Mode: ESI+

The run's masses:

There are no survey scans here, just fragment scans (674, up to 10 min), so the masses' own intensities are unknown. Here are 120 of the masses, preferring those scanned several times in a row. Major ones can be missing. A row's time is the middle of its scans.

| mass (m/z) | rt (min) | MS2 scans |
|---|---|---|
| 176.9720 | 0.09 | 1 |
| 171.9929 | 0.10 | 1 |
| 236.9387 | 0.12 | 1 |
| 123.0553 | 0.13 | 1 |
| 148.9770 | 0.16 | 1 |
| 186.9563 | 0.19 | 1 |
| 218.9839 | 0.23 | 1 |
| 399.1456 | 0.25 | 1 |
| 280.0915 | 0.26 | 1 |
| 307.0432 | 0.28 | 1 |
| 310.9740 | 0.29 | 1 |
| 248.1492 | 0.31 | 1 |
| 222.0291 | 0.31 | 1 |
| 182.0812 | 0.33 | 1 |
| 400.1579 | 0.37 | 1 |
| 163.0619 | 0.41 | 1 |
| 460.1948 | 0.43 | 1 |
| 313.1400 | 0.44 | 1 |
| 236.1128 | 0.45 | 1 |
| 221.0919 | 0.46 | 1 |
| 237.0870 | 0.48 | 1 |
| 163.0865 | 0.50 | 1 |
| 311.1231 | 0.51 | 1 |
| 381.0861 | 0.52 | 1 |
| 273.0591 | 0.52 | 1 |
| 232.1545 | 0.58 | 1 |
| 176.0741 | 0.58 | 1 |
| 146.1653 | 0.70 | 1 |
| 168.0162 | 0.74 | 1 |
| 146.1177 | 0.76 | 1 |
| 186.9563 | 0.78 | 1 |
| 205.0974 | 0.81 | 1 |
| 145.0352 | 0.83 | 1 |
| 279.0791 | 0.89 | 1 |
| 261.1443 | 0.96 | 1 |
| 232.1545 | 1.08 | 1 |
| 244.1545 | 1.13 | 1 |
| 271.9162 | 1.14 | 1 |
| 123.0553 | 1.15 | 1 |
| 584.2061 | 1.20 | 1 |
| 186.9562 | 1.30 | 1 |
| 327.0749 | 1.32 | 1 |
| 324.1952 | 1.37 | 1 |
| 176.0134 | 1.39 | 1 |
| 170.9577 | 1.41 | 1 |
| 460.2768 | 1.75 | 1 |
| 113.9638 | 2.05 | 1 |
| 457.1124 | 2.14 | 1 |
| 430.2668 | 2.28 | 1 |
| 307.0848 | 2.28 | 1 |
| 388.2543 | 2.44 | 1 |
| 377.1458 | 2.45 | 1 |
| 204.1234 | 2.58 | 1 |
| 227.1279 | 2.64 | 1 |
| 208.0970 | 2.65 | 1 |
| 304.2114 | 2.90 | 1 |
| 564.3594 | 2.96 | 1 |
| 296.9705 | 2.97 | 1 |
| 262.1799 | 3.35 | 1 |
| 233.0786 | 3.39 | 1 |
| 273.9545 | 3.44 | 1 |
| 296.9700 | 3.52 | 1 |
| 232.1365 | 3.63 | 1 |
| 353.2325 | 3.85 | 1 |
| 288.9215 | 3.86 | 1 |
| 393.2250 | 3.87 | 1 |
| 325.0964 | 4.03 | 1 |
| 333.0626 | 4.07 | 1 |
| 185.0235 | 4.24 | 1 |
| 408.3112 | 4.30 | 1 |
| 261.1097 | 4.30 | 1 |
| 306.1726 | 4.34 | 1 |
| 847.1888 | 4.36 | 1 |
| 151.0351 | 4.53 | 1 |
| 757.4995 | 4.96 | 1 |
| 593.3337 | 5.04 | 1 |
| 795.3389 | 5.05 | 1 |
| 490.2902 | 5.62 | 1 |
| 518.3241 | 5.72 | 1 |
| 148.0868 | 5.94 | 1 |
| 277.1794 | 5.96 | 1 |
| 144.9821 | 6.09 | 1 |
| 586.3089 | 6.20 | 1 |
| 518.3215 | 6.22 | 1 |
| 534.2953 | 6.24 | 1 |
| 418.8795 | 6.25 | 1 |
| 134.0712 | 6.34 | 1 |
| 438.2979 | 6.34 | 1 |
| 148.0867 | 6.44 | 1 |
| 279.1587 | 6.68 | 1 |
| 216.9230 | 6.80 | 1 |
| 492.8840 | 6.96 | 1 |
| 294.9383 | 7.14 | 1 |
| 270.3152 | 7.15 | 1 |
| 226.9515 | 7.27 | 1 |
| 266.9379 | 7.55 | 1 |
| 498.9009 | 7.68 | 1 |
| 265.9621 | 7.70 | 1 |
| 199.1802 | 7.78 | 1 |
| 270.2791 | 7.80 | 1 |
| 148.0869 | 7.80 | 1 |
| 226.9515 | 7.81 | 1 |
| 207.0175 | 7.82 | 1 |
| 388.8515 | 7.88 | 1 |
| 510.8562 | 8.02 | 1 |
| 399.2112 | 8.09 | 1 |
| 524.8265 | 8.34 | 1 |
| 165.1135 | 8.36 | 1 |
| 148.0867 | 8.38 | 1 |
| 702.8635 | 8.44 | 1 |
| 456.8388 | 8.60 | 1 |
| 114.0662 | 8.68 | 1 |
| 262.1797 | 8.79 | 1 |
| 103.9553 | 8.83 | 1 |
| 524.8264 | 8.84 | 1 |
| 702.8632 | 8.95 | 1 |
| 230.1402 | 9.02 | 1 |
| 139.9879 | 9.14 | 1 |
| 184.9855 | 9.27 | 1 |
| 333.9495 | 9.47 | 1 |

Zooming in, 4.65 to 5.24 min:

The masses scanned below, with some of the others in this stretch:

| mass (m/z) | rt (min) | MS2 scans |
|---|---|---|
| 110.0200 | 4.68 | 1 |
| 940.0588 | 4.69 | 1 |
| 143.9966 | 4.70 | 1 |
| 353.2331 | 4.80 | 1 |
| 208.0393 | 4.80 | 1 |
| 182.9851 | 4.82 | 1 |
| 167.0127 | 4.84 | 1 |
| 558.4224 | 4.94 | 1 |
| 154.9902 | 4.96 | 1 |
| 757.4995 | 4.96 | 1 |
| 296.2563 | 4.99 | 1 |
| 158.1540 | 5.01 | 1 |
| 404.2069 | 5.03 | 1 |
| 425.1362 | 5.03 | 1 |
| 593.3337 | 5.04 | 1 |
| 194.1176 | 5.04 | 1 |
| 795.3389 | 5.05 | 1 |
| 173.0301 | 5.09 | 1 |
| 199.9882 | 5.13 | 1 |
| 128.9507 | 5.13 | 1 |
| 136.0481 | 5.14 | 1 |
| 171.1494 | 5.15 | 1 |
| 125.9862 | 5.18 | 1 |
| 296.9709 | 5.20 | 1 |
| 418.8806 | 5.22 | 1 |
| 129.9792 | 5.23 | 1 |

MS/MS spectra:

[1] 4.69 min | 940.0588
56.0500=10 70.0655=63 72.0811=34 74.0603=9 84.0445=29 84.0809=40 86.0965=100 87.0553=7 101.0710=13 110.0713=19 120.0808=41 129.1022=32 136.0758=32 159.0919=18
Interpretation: Not annotated.

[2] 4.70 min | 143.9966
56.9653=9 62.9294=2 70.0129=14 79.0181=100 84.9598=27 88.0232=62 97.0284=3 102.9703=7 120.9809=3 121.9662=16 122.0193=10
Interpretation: Reads as inorganic or metal-containing ion. A better scan would help confirm this.

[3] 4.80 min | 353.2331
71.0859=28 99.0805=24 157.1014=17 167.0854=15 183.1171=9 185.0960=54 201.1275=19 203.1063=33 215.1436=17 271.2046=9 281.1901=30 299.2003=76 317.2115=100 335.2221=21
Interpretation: [M+H]+ of C20H32O5; best candidate, uncertain: 13,14-dihydro-15-keto Prostaglandin E2, CCCCCC(=O)CCC1C(O)CC(=O)C1CC=CCCCC(=O)O.
Peaks:
- 335.2221 = C20H31O4+ (loss of H2O)
- 317.2115 = C20H29O3+ (loss of 2 H2O)
- 299.2003 = C20H27O2+ (loss of 3 H2O)
- 281.1901 = C20H25O+
- 185.0960 = C13H13O+
- 183.1171 = C14H15+
- 167.0854 = C13H11+
- 157.1014 = C12H13+
- 99.0805 = C6H11O+
- 71.0859 = C5H11+

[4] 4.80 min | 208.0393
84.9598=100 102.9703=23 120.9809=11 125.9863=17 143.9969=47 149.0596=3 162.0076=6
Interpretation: Probably not a sample metabolite as such: calcium adduct ion, CaC7H10N3O2+.

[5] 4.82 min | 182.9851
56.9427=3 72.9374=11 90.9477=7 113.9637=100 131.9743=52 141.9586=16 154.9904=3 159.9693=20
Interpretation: Reads as inorganic or metal-containing ion.

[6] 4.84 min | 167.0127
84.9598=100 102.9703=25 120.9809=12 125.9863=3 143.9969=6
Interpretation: Reads as inorganic or metal-containing ion.

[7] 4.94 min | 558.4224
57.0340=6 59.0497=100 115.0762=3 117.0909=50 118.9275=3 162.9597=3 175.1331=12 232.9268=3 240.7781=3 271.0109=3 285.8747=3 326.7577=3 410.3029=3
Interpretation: [M+NH4]+ of C27H56O10, probably PPG (9), CC(O)COC(C)COC(C)COC(C)COC(C)COC(C)COC(C)COC(C)COC(C)CO. Likely class: Organooxygen compounds.
Peaks:
- 175.1331 = C9H19O3+
- 117.0909 = C6H13O2+
- 59.0497 = C3H7O+
- 57.0340 = C3H5O+
Ranked candidates for C27H56O10 [M+NH4]+:
- PPG (9), CC(O)COC(C)COC(C)COC(C)COC(C)COC(C)COC(C)COC(C)COC(C)CO 77%
- none of these 23%

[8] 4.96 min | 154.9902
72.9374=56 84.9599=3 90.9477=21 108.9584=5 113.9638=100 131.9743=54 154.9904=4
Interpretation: Reads as inorganic or metal-containing ion.

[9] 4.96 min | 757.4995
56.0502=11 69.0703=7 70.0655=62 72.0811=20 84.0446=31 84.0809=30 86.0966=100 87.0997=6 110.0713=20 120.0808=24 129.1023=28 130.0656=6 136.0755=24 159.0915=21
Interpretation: Tentative formulas, best first: C43H69N2O9+, score 0.16.

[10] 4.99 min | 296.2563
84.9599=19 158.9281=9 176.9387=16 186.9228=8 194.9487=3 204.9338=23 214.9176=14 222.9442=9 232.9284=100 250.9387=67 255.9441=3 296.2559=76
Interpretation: Reads as inorganic or metal-containing ion.

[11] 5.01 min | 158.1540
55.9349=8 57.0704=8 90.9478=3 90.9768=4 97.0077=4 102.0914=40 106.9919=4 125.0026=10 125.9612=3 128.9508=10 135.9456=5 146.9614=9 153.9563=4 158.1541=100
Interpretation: Ion C9H20NO+, likely [M+H]+ of C9H19NO; structure open.

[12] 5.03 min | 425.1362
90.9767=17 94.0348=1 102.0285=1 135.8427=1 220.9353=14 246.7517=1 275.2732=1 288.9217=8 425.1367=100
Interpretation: The ion is C22H26KO6+. This ion alone may not settle the call.

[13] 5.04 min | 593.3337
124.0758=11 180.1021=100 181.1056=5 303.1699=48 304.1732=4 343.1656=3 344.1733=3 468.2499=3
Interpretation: [M+H]+ of C33H44N4O6, probably Urobilinogen, CCC1=C(C)C(Cc2[nH]c(Cc3[nH]c(CC4NC(=O)C(C)=C4CC)c(C)c3CCC(=O)O)c(CCC(=O)O)c2C)NC1=O. Likely class: Tetrapyrroles and derivatives.
Peaks:
- 303.1699 = C17H23N2O3+
- 180.1021 = C10H14NO2+
- 124.0758 = C7H10NO+
Ranked candidates for C33H44N4O6 [M+H]+:
- Urobilinogen, CCC1=C(C)C(Cc2[nH]c(Cc3[nH]c(CC4NC(=O)C(C)=C4CC)c(C)c3CCC(=O)O)c(CCC(=O)O)c2C)NC1=O 70%
- CCC1=C(C)C(Cc2[nH]c(Cc3[nH]c(CC4NC(=O)C(CC)=C4C)c(C)c3CCC(=O)O)c(CCC(=O)O)c2C)NC1=O 6%
- none of these 24%

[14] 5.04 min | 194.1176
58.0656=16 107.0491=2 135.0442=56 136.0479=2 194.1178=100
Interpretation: [M]+ of C11H16NO2; best candidate, uncertain: (4-carboxyphenyl)methyl-trimethylazanium, C[N+](C)(C)Cc1ccc(C(=O)O)cc1.
Peaks:
- 194.1178 = C11H16NO2+ precursor
- 135.0442 = C8H7O2+ (loss of C3H9N)
- 107.0491 = C7H7O+ (loss of C4H9NO)
- 58.0656 = C3H8N+ (loss of C8H8O2)
Ranked candidates for C11H16NO2 [M]+:
- (4-carboxyphenyl)methyl-trimethylazanium, C[N+](C)(C)Cc1ccc(C(=O)O)cc1 58%
- (3-carboxyphenyl)methyl-trimethylazanium, C[N+](C)(C)Cc1cccc(C(=O)O)c1 6%
- none of these 36%

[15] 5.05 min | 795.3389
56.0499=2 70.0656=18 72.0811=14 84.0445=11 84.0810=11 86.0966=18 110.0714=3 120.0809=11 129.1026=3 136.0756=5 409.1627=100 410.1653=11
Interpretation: No confident match or formula.

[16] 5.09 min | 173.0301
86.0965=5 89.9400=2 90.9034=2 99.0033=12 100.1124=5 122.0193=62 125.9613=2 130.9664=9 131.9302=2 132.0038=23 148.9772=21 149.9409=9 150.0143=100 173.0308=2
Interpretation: Not annotated.

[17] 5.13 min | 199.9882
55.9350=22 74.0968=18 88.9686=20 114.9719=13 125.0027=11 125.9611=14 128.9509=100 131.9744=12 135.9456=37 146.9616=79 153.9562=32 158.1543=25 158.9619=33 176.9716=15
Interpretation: Reads as inorganic or metal-containing ion.

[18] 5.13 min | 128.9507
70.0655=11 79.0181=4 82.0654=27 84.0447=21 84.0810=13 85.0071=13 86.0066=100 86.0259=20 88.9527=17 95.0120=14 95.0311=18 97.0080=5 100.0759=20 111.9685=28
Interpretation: Not annotated.

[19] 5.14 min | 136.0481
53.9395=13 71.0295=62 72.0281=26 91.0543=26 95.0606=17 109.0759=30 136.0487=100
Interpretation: The ion is C4H7N3NaO+. This ion alone may not settle the call.

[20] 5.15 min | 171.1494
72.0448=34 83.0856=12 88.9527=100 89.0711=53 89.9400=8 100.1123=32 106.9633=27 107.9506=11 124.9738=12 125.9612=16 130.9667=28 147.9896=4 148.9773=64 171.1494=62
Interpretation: Ion C9H19N2O+, likely [M+H]+ of C9H18N2O; structure open. Much of the strong signal is not assigned to this ion.

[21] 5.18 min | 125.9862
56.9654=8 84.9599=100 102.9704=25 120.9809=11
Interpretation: Probably not a sample metabolite as such: calcium adduct ion, CaC3H4NO2+.

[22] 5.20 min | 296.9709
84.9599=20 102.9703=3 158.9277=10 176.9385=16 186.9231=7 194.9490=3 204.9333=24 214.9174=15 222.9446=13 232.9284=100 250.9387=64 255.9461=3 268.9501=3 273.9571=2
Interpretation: Reads as inorganic or metal-containing ion.

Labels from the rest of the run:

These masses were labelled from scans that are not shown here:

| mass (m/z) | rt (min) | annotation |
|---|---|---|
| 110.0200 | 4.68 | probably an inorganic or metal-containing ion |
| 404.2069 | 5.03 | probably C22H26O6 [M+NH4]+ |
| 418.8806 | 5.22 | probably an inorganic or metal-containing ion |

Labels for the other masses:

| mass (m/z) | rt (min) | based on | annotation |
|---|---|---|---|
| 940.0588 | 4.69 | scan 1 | unknown |
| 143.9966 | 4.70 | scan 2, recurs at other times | probably an inorganic or metal-containing ion (perhaps background, or a peak's tail) |
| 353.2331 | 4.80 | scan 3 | tentatively 13,14-dihydro-15-keto Prostaglandin E2, C20H32O5 [M+H]+ |
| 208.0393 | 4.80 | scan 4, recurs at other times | probably a calcium adduct ion (perhaps background, or a peak's tail) |
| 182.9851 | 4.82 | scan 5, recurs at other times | probably an inorganic or metal-containing ion (perhaps background, or a peak's tail) |
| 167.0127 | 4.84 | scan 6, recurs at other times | probably an inorganic or metal-containing ion (perhaps background, or a peak's tail) |
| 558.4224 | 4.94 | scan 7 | likely PPG (9), C27H56O10 [M+NH4]+, usually a lab contaminant |
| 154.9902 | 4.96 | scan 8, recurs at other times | probably an inorganic or metal-containing ion (perhaps background, or a peak's tail) |
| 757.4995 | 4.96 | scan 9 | unknown |
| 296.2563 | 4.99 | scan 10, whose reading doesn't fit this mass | unknown |
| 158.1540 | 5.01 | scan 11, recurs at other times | probably C9H19NO [M+H]+ (perhaps background, or a peak's tail) |
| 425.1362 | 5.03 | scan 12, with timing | probably [M+K]+ of the molecule that gives 404.2069 (C22H26O6) |
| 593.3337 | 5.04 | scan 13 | likely Urobilinogen, C33H44N4O6 [M+H]+ |
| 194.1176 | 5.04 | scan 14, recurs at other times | tentatively (4-carboxyphenyl)methyl-trimethylazanium, C11H16NO2 [M]+, usually a lab contaminant (perhaps background, or a peak's tail) |
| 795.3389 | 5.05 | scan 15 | unknown |
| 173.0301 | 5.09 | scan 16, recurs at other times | unknown (perhaps background, or a peak's tail) |
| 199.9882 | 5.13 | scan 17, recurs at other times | probably an inorganic or metal-containing ion (perhaps background, or a peak's tail) |
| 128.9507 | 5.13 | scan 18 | unknown |
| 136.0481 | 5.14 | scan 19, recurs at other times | probably C4H7N3NaO+ (perhaps background, or a peak's tail) |
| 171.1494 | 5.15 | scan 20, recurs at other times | probably C9H18N2O [M+H]+ (the spectrum may be mixed) (perhaps background, or a peak's tail) |
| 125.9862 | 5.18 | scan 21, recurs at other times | probably a calcium adduct ion (perhaps background, or a peak's tail) |
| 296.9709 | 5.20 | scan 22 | probably an inorganic or metal-containing ion |
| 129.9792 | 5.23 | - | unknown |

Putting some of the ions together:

- At 5.03 min, 2 masses probably come from one molecule, C22H26O6: 404.2069 [M+NH4]+ and 425.1362 [M+K]+.